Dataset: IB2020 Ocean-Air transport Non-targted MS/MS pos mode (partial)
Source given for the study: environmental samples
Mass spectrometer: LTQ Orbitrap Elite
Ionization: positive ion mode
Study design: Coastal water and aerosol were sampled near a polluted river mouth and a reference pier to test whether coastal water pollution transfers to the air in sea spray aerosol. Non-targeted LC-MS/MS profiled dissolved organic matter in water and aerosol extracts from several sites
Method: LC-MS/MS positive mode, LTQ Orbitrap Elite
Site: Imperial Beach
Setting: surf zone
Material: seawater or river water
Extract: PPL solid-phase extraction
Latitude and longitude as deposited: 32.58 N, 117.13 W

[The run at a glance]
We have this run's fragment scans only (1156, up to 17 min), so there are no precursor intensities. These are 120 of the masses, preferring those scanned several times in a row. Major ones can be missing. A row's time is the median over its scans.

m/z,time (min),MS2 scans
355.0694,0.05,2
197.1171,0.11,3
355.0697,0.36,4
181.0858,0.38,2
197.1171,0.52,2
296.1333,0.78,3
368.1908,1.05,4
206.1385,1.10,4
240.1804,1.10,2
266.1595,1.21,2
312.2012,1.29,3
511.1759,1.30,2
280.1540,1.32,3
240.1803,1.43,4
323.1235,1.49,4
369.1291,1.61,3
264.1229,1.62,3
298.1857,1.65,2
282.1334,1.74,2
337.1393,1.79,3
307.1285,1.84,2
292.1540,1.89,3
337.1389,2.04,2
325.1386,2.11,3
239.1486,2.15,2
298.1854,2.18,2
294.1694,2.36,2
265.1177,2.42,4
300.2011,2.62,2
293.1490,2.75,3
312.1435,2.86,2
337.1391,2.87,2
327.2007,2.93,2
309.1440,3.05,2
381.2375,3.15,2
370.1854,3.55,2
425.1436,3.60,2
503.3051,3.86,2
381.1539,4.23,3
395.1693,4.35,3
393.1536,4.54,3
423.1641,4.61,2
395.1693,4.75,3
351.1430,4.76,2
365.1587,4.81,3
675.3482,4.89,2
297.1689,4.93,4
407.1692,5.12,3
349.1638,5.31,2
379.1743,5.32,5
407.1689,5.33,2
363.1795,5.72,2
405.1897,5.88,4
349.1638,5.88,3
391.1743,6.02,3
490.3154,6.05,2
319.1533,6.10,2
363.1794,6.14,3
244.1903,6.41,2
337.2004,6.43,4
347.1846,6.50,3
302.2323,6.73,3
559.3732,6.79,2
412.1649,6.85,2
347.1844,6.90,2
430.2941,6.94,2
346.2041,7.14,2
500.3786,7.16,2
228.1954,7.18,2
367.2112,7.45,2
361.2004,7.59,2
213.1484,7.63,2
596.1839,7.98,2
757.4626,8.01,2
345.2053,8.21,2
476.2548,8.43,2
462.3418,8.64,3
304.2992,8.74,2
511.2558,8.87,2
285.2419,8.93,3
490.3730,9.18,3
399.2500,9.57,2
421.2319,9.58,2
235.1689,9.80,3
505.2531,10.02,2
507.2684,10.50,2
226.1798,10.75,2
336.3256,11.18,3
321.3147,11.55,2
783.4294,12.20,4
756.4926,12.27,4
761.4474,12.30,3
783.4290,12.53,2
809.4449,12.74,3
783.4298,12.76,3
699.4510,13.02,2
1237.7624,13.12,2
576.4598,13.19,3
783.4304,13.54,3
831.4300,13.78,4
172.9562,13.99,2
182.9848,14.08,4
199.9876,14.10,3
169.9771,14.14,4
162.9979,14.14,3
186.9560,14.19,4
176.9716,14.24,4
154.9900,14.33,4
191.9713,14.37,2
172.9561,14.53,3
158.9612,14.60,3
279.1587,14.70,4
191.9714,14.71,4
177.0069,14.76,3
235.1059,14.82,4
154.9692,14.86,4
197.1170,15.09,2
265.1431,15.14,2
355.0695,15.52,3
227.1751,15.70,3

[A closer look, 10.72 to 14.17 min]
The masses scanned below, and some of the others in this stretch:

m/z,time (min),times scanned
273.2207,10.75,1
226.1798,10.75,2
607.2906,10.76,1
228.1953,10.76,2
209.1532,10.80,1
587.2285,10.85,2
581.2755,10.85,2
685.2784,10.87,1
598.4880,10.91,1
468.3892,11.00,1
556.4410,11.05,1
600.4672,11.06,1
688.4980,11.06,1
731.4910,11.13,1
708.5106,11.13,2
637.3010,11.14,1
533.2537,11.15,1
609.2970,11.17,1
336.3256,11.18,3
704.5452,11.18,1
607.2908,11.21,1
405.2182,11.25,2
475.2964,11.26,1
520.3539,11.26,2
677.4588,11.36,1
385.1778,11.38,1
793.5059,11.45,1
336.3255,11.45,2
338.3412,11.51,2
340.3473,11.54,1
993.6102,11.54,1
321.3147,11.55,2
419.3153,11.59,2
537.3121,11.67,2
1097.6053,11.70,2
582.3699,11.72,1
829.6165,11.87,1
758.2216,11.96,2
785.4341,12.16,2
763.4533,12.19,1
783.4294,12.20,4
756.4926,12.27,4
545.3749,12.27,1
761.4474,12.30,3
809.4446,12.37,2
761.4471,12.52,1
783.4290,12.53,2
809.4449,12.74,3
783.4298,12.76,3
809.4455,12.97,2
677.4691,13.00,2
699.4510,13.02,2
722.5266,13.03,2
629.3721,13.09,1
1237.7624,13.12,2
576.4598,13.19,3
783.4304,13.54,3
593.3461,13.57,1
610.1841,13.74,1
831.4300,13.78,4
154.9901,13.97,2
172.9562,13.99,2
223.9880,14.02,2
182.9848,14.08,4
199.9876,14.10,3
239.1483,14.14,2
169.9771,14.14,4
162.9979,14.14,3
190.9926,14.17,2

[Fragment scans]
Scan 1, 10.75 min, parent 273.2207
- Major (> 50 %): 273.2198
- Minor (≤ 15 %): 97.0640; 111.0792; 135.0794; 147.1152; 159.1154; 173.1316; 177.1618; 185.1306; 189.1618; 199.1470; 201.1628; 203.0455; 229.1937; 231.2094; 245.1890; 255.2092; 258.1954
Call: Ion formula C19H29O+; adduct and structure open. (p = 1.00).
Peak assignments: 97.0640 C6H9O+ loss of C13H20; 111.0792 C7H11O+ loss of C12H18; 135.0794 C9H11O+ loss of C10H18; 147.1152 C11H15+ loss of C8H14O; 159.1154 C12H15+ loss of C7H14O; 173.1316 C13H17+ loss of C6H12O; 177.1618 C13H21+ loss of C6H8O; 185.1306 C14H17+ loss of C5H12O; 189.1618 C14H21+ loss of C5H8O; 199.1470 C15H19+ loss of C4H10O; 201.1628 C15H21+ loss of C4H8O; 229.1937 C17H25+ loss of C2H4O; 231.2094 C17H27+ loss of C2H2O; 245.1890 C17H25O+ loss of C2H4; 255.2092 C19H27+ loss of H2O; 258.1954 C18H26O+•; 273.2198 C19H29O+ (precursor)

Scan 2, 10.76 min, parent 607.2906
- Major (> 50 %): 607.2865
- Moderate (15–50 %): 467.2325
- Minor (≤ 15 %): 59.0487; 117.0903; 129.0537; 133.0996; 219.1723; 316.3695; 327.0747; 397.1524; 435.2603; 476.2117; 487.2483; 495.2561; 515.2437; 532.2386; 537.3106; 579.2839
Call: By mass alone: 129.0537 C6H9O3+, 117.0903 C6H13O2+, 59.0487 C3H7O+.

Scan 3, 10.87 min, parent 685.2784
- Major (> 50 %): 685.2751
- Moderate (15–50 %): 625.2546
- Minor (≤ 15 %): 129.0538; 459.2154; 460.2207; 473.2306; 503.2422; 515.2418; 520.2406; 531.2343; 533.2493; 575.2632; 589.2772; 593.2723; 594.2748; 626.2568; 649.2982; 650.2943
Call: Mass differences fit HCl to 649.2982, C2H4O2 to 625.2546. By mass alone: 129.0538 C6H9O3+.

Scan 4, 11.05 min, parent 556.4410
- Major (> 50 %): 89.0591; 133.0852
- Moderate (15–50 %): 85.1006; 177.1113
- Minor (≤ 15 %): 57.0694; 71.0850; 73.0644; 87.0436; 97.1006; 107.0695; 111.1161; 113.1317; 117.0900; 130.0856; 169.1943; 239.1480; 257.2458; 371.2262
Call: [M+NH4]+ of C28H58O9; a weak lead is Octaethylene glycol monododecyl ether, CCCCCCCCCCCCOCCOCCOCCOCCOCCOCCOCCOCCO or something close to it. (p = 0.57). Likely class: Organooxygen compounds.
Peak assignments: 57.0694 C4H9+; 71.0850 C5H11+; 73.0644 C4H9O+; 85.1006 C6H13+; 87.0436 C4H7O2+; 89.0591 C4H9O2+; 107.0695 C4H11O3+; 117.0900 C6H13O2+; 133.0852 C6H13O3+; 177.1113 C8H17O4+; 257.2458 C16H33O2+

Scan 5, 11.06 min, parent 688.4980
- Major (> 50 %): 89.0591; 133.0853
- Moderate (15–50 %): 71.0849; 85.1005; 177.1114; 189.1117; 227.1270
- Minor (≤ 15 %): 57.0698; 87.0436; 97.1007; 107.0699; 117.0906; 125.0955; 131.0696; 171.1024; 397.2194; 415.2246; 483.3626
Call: Ion formula probably C37H70NO10+.
Peak assignments: 57.0698 C4H9+; 71.0849 C5H11+; 85.1005 C6H13+; 87.0436 C4H7O2+; 97.1007 C7H13+; 107.0699 C4H11O3+; 117.0906 C6H13O2+; 125.0955 C8H13O+; 131.0696 C6H11O3+; 189.1117 C9H17O4+; 227.1270 C12H19O4+

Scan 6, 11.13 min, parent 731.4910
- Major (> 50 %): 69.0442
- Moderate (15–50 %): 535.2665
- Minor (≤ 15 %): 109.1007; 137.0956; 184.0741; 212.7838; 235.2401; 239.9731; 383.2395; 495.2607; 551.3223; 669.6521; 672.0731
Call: By mass alone: 69.0442 C3H5N2+. Candidate ion formulas, none certain: C38H68N4NaO8+, score 0.09.

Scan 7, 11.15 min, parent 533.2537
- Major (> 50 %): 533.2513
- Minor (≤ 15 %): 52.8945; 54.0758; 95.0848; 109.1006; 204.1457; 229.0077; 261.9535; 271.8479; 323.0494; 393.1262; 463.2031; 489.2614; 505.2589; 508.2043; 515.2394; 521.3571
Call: Ion formula probably C33H33N4O3+.

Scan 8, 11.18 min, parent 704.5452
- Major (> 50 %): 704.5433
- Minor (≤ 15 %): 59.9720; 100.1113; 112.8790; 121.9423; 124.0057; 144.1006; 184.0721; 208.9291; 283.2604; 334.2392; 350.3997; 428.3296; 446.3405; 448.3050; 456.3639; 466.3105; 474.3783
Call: Ion formula probably C42H74NO7+.

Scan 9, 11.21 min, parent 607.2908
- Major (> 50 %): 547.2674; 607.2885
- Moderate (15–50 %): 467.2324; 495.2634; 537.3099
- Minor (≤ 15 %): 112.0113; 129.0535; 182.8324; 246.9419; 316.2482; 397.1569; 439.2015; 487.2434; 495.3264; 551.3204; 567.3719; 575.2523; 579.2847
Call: Ion formula probably C36H39N4O5+. (p = 0.60).
Peak assignments: 129.0535 C6H9O3+; 397.1569 C30H21O+; 439.2015 C31H25N3+•; 467.2324 C33H29N3+•; 495.2634 C35H33N3+•; 547.2674 C34H35N4O3+ loss of C2H4O2; 607.2885 C36H39N4O5+ (precursor)

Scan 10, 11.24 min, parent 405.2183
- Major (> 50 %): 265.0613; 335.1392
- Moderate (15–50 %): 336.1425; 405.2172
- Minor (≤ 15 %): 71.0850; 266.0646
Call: Ion C23H34O4P+, likely [M+H]+ of C23H33O4P; structure open. (p = 0.87).
Ranked candidates for C23H33O4P [M+H]+: 0.17 CCC(C)(C)c1ccc(OP(=O)(OC)Oc2ccc(C(C)(C)CC)cc2)cc1 (in silico); 0.83 other
Peak assignments: 71.0850 C5H11+; 265.0613 C13H14O4P+ loss of C10H20; 335.1392 C18H24O4P+ loss of C5H10; 405.2172 C23H34O4P+ (precursor)

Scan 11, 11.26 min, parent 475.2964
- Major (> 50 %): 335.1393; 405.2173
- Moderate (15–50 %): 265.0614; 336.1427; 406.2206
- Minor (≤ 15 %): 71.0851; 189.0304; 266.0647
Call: Ion formula probably C28H44O4P+. (p = 0.85). Likely class: Organic phosphoric acids and derivatives.
Peak assignments: 71.0851 C5H11+; 265.0614 C13H14O4P+; 335.1393 C18H24O4P+ loss of C10H20; 405.2173 C23H34O4P+ loss of C5H10

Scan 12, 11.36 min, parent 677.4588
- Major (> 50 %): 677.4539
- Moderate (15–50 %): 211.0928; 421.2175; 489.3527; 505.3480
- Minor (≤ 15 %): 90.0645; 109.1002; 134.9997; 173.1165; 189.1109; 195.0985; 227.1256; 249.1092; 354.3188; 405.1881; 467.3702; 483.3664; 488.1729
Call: Ion formula probably C37H66NaO9+.
Peak assignments: 109.1002 C8H13+; 189.1109 C9H17O4+; 195.0985 C9H16NaO3+; 211.0928 C9H16NaO4+; 227.1256 C12H19O4+; 249.1092 C12H18NaO4+; 421.2175 C21H34NaO7+; 467.3702 C28H51O5+; 483.3664 C28H51O6+ loss of C9H15NaO3; 489.3527 C28H50NaO5+ loss of C9H16O4; 505.3480 C28H50NaO6+ loss of C9H16O3; 677.4539 C37H66NaO9+ (precursor)

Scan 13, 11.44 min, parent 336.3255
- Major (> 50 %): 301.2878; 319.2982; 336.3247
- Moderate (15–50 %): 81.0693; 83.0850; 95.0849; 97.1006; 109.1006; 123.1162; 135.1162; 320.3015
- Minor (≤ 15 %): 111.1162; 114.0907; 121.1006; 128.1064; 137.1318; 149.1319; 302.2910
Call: A weak lead: FA 22:2 amide, C22H41NO, [M+H]+. (p = 0.62).
Peak assignments: 81.0693 C6H9+; 83.0850 C6H11+; 95.0849 C7H11+; 97.1006 C7H13+; 109.1006 C8H13+; 111.1162 C8H15+; 114.0907 C6H12NO+; 121.1006 C9H13+; 123.1162 C9H15+; 128.1064 C7H14NO+; 135.1162 C10H15+; 137.1318 C10H17+ loss of C12H25NO; 149.1319 C11H17+ loss of C11H25NO; 301.2878 C22H37+ loss of H2O + NH3; 319.2982 C22H39O+ loss of NH3; 336.3247 C22H42NO+ (precursor)

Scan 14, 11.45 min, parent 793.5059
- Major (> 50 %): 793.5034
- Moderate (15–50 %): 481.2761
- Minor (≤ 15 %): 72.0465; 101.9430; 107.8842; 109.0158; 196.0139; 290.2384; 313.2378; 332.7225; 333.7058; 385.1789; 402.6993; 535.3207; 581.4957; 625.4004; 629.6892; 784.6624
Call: Ion formula probably C42H74NaO12+. A better scan would help confirm this.

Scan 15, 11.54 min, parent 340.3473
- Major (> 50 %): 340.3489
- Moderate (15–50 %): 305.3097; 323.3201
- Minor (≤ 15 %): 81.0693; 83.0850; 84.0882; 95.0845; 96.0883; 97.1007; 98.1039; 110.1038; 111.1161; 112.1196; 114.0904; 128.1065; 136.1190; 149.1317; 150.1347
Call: Mass differences fit NH3 to 323.3201, H2O + NH3 to 305.3097. By mass alone: 128.1065 C7H14NO+, 114.0904 C6H12NO+, 111.1161 C8H15+, 97.1007 C7H13+, 83.0850 C6H11+, 81.0693 C6H9+.

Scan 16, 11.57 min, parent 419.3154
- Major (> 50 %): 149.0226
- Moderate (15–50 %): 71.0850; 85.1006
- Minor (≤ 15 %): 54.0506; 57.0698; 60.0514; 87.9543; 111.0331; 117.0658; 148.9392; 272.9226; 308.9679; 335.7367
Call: Candidate ion formulas, none certain: C26H43O4+, score 0.75. The first would be C26H42O4 as [M+H]+. Under C26H43O4+: peaks explained: 149.0226 C8H5O3+, 85.1006 C6H13+, 71.0850 C5H11+, 57.0698 C4H9+. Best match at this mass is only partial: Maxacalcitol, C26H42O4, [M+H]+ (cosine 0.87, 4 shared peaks).

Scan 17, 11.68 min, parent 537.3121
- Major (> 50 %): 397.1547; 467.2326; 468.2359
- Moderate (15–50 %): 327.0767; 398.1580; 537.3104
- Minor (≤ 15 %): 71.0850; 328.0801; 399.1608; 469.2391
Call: [M+H]+ of C33H45O4P; a weak lead is tris[4-(2-methylbutan-2-yl)phenyl] phosphate, CCC(C)(C)c1ccc(OP(=O)(Oc2ccc(C(C)(C)CC)cc2)Oc2ccc(C(C)(C)CC)cc2)cc1 or something close to it. (p = 0.50).
Ranked candidates for C33H45O4P [M+H]+: 0.42 tris[4-(2-methylbutan-2-yl)phenyl] phosphate, CCC(C)(C)c1ccc(OP(=O)(Oc2ccc(C(C)(C)CC)cc2)Oc2ccc(C(C)(C)CC)cc2)cc1; 0.10 tris[2-(2-methylbutan-2-yl)phenyl] phosphate, CCC(C)(C)c1ccccc1OP(=O)(Oc1ccccc1C(C)(C)CC)Oc1ccccc1C(C)(C)CC; 0.48 other
Peak assignments: 71.0850 C5H11+; 327.0767 C18H16O4P+; 397.1547 C23H26O4P+ loss of C10H20; 467.2326 C28H36O4P+ loss of C5H10; 537.3104 C33H46O4P+ (precursor)

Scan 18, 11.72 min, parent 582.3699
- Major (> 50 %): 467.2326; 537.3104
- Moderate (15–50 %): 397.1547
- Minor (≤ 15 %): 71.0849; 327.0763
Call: Mass differences fit C2H7N to 537.3104. Candidate ion formulas, none certain: C35H53NO4P+, score 0.31.

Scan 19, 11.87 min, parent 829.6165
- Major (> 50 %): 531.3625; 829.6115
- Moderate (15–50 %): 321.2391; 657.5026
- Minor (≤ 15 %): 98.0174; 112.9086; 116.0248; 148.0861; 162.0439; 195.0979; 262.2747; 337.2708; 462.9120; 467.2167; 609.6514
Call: Ion formula probably C48H86NaO9+.
Peak assignments: 195.0979 C9H16NaO3+; 321.2391 C18H34NaO3+; 337.2708 C21H37O3+; 531.3625 C30H52NaO6+; 657.5026 C39H70NaO6+ loss of C9H16O3; 829.6115 C48H86NaO9+ (precursor)

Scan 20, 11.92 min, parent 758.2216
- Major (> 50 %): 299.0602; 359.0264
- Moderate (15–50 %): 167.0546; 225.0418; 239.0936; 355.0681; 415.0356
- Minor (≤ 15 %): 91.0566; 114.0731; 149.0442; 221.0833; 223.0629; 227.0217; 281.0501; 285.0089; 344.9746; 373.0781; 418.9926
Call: Reads as siloxane background ion. (p = 0.95)

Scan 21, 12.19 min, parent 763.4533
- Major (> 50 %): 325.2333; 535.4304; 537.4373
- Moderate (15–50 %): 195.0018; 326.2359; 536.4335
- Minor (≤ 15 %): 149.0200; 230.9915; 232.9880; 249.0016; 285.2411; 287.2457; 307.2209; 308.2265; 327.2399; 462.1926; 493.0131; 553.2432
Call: Ion formula probably C37H70NaO12S+. The selected precursor is its M+2 isotope peak.

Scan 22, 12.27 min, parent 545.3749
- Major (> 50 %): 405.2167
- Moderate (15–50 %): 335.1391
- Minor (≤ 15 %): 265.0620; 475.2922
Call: Ion C33H54O4P+, likely [M+H]+ of C33H53O4P; structure open. (p = 0.85).
Ranked candidates for C33H53O4P [M+H]+: 0.17 CCC(C)(C)c1ccc(OP(=O)(OC)Oc2ccc(C(C)(C)CC)cc2C(C)(C)CC)c(C(C)(C)CC)c1 (in silico); 0.83 other
Peak assignments: 335.1391 C18H24O4P+; 405.2167 C23H34O4P+ loss of C10H20

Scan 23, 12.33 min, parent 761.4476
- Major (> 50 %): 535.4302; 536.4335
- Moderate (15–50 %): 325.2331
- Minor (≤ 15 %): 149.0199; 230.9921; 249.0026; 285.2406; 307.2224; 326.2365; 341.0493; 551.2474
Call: A weak lead: SQDG 28:0, C37H70O12S, [M+Na]+. (p = 0.69).
Peak assignments: 285.2406 C17H33O3+; 307.2224 C17H32NaO3+; 325.2331 C17H34NaO4+; 535.4302 C31H60NaO5+

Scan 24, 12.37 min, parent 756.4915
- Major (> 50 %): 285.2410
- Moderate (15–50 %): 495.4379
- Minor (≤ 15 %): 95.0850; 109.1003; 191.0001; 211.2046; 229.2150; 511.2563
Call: Elutes with scan 23, and together they fit one molecule, C37H70O12S, as [M+Na]+ there and [M+NH4]+ here. Lipid: SQDG 14:0_14:0 (C37H70O12S, [M+NH4]+). The spectrum gives chain length, not branching or attachment site.
Peak assignments: 211.2046 C14H27O+; 285.2410 C17H33O3+; 495.4379 C31H59O4+

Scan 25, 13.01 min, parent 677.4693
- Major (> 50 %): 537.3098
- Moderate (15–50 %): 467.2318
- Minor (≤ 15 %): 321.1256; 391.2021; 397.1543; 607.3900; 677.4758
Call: Ion formula probably C43H66O4P+. (p = 0.67).
Ranked candidates for C43H65O4P [M+H]+: 0.17 CCC(C)(C)c1ccc(OP(=O)(Oc2ccc(C(C)(C)CC)cc2C(C)(C)CC)Oc2ccc(C(C)(C)CC)cc2C(C)(C)CC)cc1 (in silico); 0.83 other
Peak assignments: 397.1543 C23H26O4P+; 467.2318 C28H36O4P+; 537.3098 C33H46O4P+ loss of C10H20

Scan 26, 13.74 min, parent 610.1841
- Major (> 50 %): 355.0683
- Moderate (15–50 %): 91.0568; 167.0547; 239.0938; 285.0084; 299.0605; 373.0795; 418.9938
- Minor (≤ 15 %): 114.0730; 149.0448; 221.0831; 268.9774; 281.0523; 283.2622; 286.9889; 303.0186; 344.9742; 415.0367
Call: Reads as siloxane background ion. (p = 0.95)

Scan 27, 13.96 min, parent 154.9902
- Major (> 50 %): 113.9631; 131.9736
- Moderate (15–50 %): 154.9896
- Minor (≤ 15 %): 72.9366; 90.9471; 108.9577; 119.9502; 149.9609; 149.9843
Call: Reads as inorganic or metal-containing ion. (p = 0.80)

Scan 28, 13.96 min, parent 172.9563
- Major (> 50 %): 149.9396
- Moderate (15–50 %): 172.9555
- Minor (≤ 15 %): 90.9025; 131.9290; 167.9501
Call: Reads as inorganic or metal-containing ion. (p = 0.80)

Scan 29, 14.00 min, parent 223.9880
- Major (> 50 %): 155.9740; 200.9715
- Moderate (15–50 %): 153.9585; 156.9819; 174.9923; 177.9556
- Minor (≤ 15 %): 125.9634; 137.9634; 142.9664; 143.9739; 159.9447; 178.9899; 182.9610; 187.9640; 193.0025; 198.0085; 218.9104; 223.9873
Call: Reads as inorganic or metal-containing ion. (p = 0.80)

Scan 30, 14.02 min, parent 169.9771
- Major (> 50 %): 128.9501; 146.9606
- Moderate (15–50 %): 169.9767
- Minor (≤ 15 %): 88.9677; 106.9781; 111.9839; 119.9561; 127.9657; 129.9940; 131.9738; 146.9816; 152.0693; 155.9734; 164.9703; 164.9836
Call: Reads as inorganic or metal-containing ion. (p = 0.80)

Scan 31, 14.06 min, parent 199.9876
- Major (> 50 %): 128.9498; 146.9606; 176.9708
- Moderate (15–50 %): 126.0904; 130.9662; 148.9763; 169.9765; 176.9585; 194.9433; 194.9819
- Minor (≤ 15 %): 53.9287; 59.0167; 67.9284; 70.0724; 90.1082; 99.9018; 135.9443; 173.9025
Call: Reads as inorganic or metal-containing ion. (p = 0.80)

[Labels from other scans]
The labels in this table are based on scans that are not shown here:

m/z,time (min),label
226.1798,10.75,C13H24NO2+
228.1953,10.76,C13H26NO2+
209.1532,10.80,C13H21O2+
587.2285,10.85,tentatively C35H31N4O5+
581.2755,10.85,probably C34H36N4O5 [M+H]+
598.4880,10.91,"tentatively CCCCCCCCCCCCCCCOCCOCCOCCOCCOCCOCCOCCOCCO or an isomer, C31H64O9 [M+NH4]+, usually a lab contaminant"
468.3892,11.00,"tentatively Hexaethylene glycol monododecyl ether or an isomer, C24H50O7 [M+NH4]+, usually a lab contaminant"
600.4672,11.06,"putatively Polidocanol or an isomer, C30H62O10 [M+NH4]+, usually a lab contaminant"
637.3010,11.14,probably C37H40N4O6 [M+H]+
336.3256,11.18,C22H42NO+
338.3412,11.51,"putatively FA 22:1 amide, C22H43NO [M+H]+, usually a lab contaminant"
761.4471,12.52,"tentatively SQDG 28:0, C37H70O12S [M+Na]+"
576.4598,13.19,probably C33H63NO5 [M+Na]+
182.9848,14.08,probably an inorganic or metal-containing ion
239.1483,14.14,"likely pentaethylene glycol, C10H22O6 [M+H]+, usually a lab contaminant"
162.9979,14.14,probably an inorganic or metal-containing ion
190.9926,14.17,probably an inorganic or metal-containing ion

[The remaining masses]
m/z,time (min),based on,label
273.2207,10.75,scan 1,C19H29O+
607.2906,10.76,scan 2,unknown
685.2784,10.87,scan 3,unknown
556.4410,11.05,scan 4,"tentatively Octaethylene glycol monododecyl ether or an isomer, C28H58O9 [M+NH4]+, usually a lab contaminant"
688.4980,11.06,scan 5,tentatively C37H70NO10+
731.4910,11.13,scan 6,unknown
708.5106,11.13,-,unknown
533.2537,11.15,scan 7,tentatively C33H33N4O3+
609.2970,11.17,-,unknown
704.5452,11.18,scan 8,tentatively C42H74NO7+
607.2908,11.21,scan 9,tentatively C36H39N4O5+
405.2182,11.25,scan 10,probably C23H33O4P [M+H]+
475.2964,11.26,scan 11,tentatively C28H44O4P+
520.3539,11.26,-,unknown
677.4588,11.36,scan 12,tentatively C37H66NaO9+
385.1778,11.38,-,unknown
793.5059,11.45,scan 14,tentatively C42H74NaO12+
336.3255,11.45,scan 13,"tentatively FA 22:2 amide, C22H41NO [M+H]+, usually a lab contaminant"
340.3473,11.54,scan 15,unknown
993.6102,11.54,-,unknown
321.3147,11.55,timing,"probably [M+H-NH3]+ of the molecule that gives 338.3412 (putatively FA 22:1 amide), usually a lab contaminant"
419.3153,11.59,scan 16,unknown
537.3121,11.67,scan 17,"tentatively tris[4-(2-methylbutan-2-yl)phenyl] phosphate or an isomer, C33H45O4P [M+H]+, usually a lab contaminant"
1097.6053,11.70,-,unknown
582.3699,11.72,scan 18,unknown
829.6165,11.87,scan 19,tentatively C48H86NaO9+
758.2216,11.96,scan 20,probably a siloxane background ion
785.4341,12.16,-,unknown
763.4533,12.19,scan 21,perhaps an isotope peak of C37H70NaO12S+
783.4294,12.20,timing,probably [M+2Na-H]+ of the molecule that gives 756.4926 (SQDG 14:0_14:0)
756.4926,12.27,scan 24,"SQDG 14:0_14:0, C37H70O12S [M+NH4]+"
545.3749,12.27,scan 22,probably C33H53O4P [M+H]+
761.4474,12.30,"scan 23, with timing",probably [M+Na]+ of the molecule that gives 756.4926 (SQDG 14:0_14:0)
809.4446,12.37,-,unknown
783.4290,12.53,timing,probably [M+2Na-H]+ of the molecule that gives 761.4471 (tentatively SQDG 28:0)
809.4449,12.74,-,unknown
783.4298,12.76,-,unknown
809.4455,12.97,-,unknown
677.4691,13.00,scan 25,tentatively C43H66O4P+
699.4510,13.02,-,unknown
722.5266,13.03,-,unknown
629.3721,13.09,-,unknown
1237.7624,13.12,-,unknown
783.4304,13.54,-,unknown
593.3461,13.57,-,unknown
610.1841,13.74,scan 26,probably a siloxane background ion
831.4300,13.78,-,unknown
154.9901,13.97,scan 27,probably an inorganic or metal-containing ion
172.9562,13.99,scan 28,probably an inorganic or metal-containing ion
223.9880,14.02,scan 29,probably an inorganic or metal-containing ion
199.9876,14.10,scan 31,probably an inorganic or metal-containing ion
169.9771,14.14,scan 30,probably an inorganic or metal-containing ion

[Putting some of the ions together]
- At 11.51 min, 2 masses probably come from one molecule, putatively FA 22:1 amide (C22H43NO), usually a lab contaminant: 338.3412 [M+H]+ and 321.3147 [M+H-NH3]+.
- At 12.27 min, 3 masses probably come from one molecule, SQDG 14:0_14:0 (C37H70O12S): 756.4926 [M+NH4]+, 761.4474 [M+Na]+ and 783.4294 [M+2Na-H]+.
- At 12.52 min, 2 masses probably come from one molecule, tentatively SQDG 28:0 (C37H70O12S): 761.4471 [M+Na]+ and 783.4290 [M+2Na-H]+.